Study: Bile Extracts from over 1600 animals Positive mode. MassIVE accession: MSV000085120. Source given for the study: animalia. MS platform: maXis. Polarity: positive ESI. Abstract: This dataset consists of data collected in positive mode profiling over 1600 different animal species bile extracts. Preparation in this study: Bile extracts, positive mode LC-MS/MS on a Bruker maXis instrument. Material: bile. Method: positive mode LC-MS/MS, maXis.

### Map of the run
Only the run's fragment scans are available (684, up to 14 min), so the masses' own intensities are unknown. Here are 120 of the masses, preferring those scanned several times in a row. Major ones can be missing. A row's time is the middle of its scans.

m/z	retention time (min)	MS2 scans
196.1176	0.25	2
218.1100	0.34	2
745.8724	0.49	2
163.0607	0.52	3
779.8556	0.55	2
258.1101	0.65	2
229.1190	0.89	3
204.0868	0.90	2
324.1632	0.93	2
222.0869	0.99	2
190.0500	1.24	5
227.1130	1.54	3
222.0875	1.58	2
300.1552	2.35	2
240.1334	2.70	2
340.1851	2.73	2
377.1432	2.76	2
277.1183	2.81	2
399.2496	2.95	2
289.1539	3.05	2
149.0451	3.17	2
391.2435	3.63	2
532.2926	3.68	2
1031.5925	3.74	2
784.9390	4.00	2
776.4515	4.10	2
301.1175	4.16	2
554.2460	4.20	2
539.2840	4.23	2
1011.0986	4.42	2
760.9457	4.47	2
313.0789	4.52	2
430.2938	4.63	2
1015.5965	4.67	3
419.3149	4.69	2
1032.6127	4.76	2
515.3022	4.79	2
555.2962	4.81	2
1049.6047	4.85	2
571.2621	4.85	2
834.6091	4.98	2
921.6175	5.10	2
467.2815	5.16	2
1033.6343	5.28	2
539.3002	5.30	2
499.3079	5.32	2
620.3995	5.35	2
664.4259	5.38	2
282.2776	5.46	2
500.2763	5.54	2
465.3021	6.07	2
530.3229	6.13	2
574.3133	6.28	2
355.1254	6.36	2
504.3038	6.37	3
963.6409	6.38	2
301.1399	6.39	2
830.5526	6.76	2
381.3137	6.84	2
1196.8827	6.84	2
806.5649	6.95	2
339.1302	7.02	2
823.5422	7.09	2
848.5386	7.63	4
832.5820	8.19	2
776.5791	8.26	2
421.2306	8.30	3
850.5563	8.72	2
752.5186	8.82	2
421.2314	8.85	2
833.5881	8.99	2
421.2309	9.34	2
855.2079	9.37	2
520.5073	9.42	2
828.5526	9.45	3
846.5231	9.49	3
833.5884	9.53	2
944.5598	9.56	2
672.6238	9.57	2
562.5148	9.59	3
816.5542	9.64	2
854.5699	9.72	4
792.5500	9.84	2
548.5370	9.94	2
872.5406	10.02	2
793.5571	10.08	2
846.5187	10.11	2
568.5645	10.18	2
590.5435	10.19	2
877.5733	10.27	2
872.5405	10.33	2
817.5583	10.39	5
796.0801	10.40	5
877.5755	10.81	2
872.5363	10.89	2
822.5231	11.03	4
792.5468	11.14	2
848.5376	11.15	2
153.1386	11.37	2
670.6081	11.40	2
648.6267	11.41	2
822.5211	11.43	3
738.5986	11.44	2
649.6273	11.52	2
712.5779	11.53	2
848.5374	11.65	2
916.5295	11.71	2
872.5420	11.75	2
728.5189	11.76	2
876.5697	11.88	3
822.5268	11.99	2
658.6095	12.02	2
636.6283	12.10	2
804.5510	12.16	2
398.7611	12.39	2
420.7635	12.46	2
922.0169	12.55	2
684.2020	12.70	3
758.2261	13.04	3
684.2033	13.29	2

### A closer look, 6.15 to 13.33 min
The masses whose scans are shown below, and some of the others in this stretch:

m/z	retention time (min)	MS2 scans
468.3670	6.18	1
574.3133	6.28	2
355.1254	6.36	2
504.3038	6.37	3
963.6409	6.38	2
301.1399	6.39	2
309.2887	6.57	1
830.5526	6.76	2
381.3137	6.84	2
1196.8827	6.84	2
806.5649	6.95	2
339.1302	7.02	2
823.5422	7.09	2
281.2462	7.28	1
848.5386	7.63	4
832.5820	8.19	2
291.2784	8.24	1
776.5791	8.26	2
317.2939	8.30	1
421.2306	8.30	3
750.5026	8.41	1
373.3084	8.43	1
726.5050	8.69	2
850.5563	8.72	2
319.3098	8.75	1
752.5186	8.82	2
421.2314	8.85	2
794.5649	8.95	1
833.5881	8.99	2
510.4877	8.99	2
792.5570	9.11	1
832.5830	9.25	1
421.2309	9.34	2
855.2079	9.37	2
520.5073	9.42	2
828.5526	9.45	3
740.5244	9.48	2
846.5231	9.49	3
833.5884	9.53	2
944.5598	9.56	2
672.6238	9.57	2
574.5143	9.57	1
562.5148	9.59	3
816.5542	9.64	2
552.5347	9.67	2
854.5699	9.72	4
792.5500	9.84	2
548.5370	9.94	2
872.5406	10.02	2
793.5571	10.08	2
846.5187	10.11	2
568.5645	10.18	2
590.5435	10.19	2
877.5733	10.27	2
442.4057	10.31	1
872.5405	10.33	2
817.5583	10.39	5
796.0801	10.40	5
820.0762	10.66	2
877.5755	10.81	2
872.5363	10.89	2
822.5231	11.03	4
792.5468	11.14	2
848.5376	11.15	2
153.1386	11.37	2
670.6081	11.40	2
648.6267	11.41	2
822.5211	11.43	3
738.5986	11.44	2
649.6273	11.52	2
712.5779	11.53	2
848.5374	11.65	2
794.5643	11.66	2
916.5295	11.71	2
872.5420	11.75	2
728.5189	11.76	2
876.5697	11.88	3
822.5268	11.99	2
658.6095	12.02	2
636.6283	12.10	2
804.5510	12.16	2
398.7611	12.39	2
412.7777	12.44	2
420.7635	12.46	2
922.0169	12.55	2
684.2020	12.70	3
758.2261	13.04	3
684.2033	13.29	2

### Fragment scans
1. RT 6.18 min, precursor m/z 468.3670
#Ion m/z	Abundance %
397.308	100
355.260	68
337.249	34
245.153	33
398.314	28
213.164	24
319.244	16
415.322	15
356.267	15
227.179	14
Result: C27H50NO5+; most likely C27H46O5 as [M+NH4]+. No structure assigned.
Fragment ions:
  213.164: C16H21+
  227.179: C17H23+
  245.153: C16H21O2+
  319.244: C17H35O5+
  337.249: C24H33O+
  355.260: C24H35O2+
  397.308: C27H41O2+
  415.322: C27H43O3+
Possible structures for C27H46O5 [M+NH4]+ (probability):
  CC(C)OC(=O)CCC(C)C1CCC2C3C(O)CC4CC(O)CCC4(C)C3CC(O)C12C (0.45)
  CCCOC(=O)CCC(C)C1CCC2C3C(O)CC4CC(O)CCC4(C)C3CC(O)C12C (0.06)
  CC(C)OC1CCC2(C)C(C1)CC(O)C1C2CC(O)C2(C)C(C(C)CCC(=O)O)CCC12 (0.05)
  something else (0.44)

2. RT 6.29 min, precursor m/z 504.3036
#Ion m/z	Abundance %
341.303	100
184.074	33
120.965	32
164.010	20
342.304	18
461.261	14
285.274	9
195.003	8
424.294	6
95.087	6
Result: Ion formula C23H48NNaO7P+; adduct and structure open.
Fragment ions:
  95.087: C7H11+
  341.303: C21H41O3+
  424.294: C22H44NNaO3P+
  461.261: C21H43NaO7P+

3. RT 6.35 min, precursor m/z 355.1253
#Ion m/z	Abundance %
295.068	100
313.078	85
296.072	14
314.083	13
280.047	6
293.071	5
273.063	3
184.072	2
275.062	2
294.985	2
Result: C17H18F3N2O3+; most likely C17H17F3N2O3 as [M+H]+. No structure assigned.
Fragment ions:
  293.071: C14H11F2N2O3+
  295.068: C14H10F3N2O2+
  313.078: C14H12F3N2O3+

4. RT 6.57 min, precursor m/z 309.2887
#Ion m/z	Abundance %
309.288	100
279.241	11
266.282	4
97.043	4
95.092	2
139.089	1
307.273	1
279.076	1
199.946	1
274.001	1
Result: Neutral losses: HNCO to 266.282.

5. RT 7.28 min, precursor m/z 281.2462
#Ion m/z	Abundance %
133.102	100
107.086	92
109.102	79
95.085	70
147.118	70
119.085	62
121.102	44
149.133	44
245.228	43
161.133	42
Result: Ion formula C18H33O2+; adduct and structure open.
Fragment ions:
  95.085: C7H11+
  107.086: C8H11+
  109.102: C8H13+
  119.085: C9H11+
  121.102: C9H13+
  133.102: C10H13+
  147.118: C11H15+
  149.133: C11H17+
  245.228: C18H29+

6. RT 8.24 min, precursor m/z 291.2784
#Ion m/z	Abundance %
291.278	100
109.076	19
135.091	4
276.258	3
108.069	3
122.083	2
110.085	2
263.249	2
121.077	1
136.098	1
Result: Ion formula C19H35N2+; adduct and structure open.
Fragment ions:
  109.076: C6H9N2+
  121.077: C7H9N2+
  135.091: C8H11N2+
  263.249: C17H31N2+
  291.278: C19H35N2+ precursor

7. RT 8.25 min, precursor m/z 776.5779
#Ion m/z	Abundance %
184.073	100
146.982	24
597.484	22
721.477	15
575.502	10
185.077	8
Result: Tentative composition C42H83NO9P+. Class: Glycerophospholipids.
Fragment ions:
  575.502: C37H67O4+

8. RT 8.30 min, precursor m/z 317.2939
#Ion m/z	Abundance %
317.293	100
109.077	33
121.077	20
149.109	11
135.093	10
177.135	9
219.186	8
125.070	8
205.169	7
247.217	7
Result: Tentative composition C21H37N2+.
Fragment ions:
  109.077: C6H9N2+
  121.077: C7H9N2+
  135.093: C8H11N2+
  205.169: C13H21N2+
  219.186: C14H23N2+
  247.217: C16H27N2+
  317.293: C21H37N2+ precursor

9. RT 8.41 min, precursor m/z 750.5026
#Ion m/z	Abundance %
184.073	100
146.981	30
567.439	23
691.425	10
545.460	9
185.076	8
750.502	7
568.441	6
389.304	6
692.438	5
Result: Ion formula C40H74NNaO8P+; adduct and structure open.
Fragment ions:
  146.981: C2H5NaO4P+
  545.460: C35H61O4+
  691.425: C37H65NaO8P+
  750.502: C40H74NNaO8P+ precursor

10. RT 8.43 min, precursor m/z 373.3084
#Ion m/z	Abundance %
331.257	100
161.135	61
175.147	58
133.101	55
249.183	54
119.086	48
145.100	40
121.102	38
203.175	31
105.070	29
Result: Tentative composition C25H41O2+.
Fragment ions:
  105.070: C8H9+
  119.086: C9H11+
  121.102: C9H13+
  133.101: C10H13+
  145.100: C11H13+
  175.147: C13H19+
  249.183: C16H25O2+

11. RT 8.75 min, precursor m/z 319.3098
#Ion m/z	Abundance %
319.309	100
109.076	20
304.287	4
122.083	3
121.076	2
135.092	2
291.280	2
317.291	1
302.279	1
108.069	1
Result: Ion formula C21H39N2+; adduct and structure open.
Fragment ions:
  109.076: C6H9N2+
  121.076: C7H9N2+
  135.092: C8H11N2+
  291.280: C19H35N2+
  319.309: C21H39N2+ precursor

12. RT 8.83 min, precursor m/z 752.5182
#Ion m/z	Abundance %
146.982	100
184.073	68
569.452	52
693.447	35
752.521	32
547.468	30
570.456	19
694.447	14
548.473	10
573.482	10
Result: Tentative composition C42H75NO8P+.
Fragment ions:
  693.447: C39H66O8P+
  694.447: C38H65NO8P+
  752.521: C42H75NO8P+ precursor

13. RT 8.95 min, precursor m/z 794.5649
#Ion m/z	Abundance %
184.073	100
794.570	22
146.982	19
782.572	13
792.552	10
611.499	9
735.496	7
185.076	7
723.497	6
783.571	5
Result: Tentative composition C45H81NO8P+.
Fragment ions:
  146.982: C4H4O4P+
  723.497: C41H72O8P+
  735.496: C42H72O8P+
  794.570: C45H81NO8P+ precursor

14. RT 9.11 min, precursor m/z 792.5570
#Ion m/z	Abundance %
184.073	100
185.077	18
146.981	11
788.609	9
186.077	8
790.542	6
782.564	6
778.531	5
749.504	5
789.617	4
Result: Tentative composition C45H79NO8P+.
Fragment ions:
  749.504: C43H74O8P+
  778.531: C44H77NO8P+

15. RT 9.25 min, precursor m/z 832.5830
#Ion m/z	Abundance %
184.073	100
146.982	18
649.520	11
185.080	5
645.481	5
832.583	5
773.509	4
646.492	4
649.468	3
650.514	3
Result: C48H83NO8P+; most likely C48H82NO8P as [M+H]+. No structure assigned.
Fragment ions:
  645.481: C36H70O7P+
  773.509: C45H74O8P+
  832.583: C48H83NO8P+ precursor

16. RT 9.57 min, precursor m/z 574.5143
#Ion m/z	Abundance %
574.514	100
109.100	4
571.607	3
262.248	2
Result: [M+Na]+ of Cer 35:1;O2, C35H69NO3. This ion alone may not settle the call.
Fragment ions:
  262.248: C16H33NNa+
  574.514: C35H69NNaO3+ precursor

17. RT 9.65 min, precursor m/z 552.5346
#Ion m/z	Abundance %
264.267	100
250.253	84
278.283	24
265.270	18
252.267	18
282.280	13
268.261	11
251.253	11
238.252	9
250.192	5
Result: Fragments are those of a ceramide. Mass fits Cer 35:1;O2, C35H69NO3, as [M+H]+.
Fragment ions:
  238.252: C16H32N+
  250.253: C17H32N+
  252.267: C17H34N+
  264.267: C18H34N+
  268.261: C17H34NO+
  278.283: C19H36N+
  282.280: C18H36NO+

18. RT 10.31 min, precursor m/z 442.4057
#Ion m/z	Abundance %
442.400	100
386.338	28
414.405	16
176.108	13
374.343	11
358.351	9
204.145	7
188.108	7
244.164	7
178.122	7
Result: Neutral losses: C5H8 to 374.343. Tentative formulas, best first: C30H52NO+ 0.35.

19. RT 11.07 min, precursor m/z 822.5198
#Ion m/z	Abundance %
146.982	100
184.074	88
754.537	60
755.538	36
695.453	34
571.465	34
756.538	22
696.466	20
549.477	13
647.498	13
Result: Ion formula C45H77NO10P+; adduct and structure open. A better scan would help confirm this.

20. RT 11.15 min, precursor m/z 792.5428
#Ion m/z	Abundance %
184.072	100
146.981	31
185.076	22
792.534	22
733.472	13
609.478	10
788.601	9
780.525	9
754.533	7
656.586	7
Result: Tentative composition C45H79NO8P+. A better scan would help confirm this.
Fragment ions:
  733.472: C42H70O8P+
  754.533: C42H77NO8P+

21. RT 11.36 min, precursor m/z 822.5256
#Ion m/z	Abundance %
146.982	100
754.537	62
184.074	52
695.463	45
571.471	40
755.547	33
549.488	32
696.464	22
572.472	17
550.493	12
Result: Ion formula C45H77NO10P+; adduct and structure open. Class: Glycerophospholipids. A better scan would help confirm this.
Fragment ions:
  549.488: C35H65O4+
  571.471: C37H63O4+
  695.463: C39H68O8P+

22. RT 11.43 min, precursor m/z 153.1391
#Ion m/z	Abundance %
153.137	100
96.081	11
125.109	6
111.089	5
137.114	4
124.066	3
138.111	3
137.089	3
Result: Ion formula C9H17N2+; adduct and structure open. A better scan would help confirm this.

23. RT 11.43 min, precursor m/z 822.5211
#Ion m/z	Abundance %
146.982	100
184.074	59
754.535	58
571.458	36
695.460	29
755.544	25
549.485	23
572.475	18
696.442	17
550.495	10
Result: C45H77NO10P+; most likely C45H76NO10P as [M+H]+. No structure assigned. A better scan would help confirm this.
Fragment ions:
  146.982: C4H4O4P+
  549.485: C35H65O4+
  572.475: C33H67NO4P+
  695.460: C39H68O8P+

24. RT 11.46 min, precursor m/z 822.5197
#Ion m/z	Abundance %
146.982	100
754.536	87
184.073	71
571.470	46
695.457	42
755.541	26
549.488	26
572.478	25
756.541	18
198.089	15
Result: C45H77NO10P+; most likely C45H76NO10P as [M+H]+. No structure assigned. A better scan would help confirm this.
Fragment ions:
  146.982: C4H4O4P+
  549.488: C35H65O4+
  571.470: C37H63O4+

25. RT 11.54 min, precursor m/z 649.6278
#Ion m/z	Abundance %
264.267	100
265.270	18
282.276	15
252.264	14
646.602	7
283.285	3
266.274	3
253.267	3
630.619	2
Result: Probably Cer 42:2;O2, C42H81NO3, as [M+H]+. What was isolated is the M+1 isotope of that ion.

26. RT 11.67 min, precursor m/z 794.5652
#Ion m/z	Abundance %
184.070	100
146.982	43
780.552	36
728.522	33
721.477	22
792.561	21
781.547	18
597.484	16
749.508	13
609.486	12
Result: Tentative composition C45H79NO8P+. What was isolated is the M+2 isotope of that ion.

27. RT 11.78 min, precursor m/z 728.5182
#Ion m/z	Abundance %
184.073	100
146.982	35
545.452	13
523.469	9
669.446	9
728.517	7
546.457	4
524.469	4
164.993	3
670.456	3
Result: Tentative composition C38H76NNaO8P+.
Fragment ions:
  669.446: C35H67NaO8P+
  728.517: C38H76NNaO8P+ precursor

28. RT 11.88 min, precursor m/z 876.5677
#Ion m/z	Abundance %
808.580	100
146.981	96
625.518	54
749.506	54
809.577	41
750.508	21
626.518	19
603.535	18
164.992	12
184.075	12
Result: Tentative composition C47H84NNaO10P+. This ion alone may not settle the call.
Fragment ions:
  146.981: C2H5NaO4P+
  164.992: C2H7NaO5P+

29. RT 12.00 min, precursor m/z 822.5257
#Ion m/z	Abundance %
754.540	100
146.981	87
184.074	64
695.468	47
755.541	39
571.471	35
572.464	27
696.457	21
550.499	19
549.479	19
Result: Tentatively the lipid PS 39:6 (C45H76NO10P, [M+H]+).
Fragment ions:
  571.471: C37H63O4+
  696.457: C38H67NO8P+

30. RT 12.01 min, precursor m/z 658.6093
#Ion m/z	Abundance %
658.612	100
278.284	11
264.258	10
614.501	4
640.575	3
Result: Ion formula C41H81NNaO3+; adduct and structure open. This ion alone may not settle the call.

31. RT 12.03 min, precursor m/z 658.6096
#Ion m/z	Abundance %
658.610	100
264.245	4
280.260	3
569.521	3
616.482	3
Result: [M+Na]+ of Cer 41:1;O2, C41H81NO3. This ion alone may not settle the call.
Fragment ions:
  280.260: C16H35NNaO+
  569.521: C37H70NaO2+
  658.610: C41H81NNaO3+ precursor

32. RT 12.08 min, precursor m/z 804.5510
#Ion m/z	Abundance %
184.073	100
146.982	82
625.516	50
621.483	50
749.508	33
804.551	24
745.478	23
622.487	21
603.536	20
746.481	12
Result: Tentative composition C46H79NO8P+. The call may need more than this one scan.
Fragment ions:
  603.536: C39H71O4+
  745.478: C43H70O8P+
  749.508: C43H74O8P+
  804.551: C46H79NO8P+ precursor

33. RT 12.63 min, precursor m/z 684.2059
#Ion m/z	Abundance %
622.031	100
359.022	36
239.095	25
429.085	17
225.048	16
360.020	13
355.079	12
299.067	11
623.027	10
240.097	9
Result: Reads as siloxane background ion. A better scan would help confirm this.

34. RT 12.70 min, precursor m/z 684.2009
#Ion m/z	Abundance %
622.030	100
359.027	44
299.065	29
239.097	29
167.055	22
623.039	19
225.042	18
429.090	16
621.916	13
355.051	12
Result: Reads as siloxane background ion. A better scan would help confirm this.

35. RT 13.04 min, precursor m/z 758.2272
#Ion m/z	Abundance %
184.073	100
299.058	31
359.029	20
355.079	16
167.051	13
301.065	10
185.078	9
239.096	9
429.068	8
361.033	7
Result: Reads as siloxane background ion. A better scan would help confirm this.

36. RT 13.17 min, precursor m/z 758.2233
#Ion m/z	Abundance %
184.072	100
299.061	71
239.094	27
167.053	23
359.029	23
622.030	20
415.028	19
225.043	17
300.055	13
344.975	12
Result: Reads as siloxane background ion.

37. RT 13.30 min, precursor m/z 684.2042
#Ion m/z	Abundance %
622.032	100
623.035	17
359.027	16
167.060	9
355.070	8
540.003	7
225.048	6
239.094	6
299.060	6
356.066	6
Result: Reads as siloxane background ion. A better scan would help confirm this.

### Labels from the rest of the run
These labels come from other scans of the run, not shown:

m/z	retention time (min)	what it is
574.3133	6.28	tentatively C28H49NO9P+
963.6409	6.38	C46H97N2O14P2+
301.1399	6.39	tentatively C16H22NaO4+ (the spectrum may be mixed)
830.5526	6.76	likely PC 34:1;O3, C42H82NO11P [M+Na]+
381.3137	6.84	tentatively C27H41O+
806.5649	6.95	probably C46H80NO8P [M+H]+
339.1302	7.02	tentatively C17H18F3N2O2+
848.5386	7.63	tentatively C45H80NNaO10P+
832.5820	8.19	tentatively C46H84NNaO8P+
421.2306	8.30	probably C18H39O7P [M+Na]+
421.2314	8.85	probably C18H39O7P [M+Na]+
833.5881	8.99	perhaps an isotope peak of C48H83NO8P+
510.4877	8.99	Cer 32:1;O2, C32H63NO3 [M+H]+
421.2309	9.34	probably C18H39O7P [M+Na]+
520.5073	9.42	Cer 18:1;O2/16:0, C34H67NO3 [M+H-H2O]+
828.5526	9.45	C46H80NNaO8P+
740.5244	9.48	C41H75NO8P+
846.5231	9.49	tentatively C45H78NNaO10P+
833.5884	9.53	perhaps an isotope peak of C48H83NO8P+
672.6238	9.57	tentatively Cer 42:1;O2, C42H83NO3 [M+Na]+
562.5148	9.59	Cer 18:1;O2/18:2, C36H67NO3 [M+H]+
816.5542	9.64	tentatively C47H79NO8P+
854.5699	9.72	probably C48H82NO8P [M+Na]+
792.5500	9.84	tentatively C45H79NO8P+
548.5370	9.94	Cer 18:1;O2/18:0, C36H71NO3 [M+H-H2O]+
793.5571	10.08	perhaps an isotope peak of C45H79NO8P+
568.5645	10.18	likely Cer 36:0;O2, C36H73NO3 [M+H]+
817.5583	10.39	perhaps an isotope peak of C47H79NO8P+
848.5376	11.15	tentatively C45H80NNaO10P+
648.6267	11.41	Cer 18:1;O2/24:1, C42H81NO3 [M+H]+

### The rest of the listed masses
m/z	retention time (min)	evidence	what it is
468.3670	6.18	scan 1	probably C27H46O5 [M+NH4]+
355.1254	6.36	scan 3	probably C17H17F3N2O3 [M+H]+
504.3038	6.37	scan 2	C23H48NNaO7P+
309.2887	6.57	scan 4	unknown
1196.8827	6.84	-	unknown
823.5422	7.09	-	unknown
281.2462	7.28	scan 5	C18H33O2+
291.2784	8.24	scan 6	C19H35N2+
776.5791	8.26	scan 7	tentatively C42H83NO9P+
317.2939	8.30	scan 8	tentatively C21H37N2+
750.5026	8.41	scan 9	C40H74NNaO8P+
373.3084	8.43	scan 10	tentatively C25H41O2+
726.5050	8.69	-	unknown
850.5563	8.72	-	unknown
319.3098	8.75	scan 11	C21H39N2+
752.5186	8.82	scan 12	tentatively C42H75NO8P+
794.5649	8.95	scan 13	tentatively C45H81NO8P+
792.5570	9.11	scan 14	tentatively C45H79NO8P+
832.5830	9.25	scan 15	probably C48H82NO8P [M+H]+
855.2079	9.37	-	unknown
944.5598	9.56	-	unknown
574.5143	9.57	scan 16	likely Cer 35:1;O2, C35H69NO3 [M+Na]+
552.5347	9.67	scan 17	Cer 35:1;O2, C35H69NO3 [M+H]+
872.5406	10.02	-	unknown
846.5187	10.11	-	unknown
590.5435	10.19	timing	probably [M+Na]+ of the molecule that gives 568.5645 (likely Cer 36:0;O2)
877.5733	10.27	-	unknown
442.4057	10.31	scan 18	unknown
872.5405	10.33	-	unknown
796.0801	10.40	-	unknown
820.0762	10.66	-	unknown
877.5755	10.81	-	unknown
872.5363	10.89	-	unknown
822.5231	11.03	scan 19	probably C45H77NO10P+
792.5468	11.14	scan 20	tentatively C45H79NO8P+
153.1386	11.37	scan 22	probably C9H17N2+
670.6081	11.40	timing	probably [M+Na]+ of the molecule that gives 648.6267 (Cer 18:1;O2/24:1)
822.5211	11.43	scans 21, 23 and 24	probably C45H76NO10P [M+H]+
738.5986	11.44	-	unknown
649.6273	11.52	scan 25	perhaps an isotope peak of C42H82NO3+
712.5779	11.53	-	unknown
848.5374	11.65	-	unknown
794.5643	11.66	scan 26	perhaps an isotope peak of C45H79NO8P+
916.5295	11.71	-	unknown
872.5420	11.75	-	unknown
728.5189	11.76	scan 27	tentatively C38H76NNaO8P+
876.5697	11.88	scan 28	tentatively C47H84NNaO10P+
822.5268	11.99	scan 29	tentatively PS 39:6, C45H76NO10P [M+H]+
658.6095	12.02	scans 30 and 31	likely Cer 41:1;O2, C41H81NO3 [M+Na]+
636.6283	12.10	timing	probably [M+H]+ of the molecule that gives 658.6095 (likely Cer 41:1;O2)
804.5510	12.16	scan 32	tentatively C46H79NO8P+
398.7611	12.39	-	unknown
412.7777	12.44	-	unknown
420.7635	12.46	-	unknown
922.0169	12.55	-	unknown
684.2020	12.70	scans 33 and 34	probably a siloxane background ion
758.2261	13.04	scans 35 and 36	probably a siloxane background ion
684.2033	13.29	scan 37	probably a siloxane background ion

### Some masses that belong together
- At 10.18 min, 2 masses probably come from one molecule, likely Cer 36:0;O2 (C36H73NO3): 568.5645 [M+H]+ and 590.5435 [M+Na]+.
- At 11.41 min, 2 masses probably come from one molecule, Cer 18:1;O2/24:1 (C42H81NO3): 648.6267 [M+H]+ and 670.6081 [M+Na]+.
- At 12.02 min, 2 masses probably come from one molecule, likely Cer 41:1;O2 (C41H81NO3): 658.6095 [M+Na]+ and 636.6283 [M+H]+.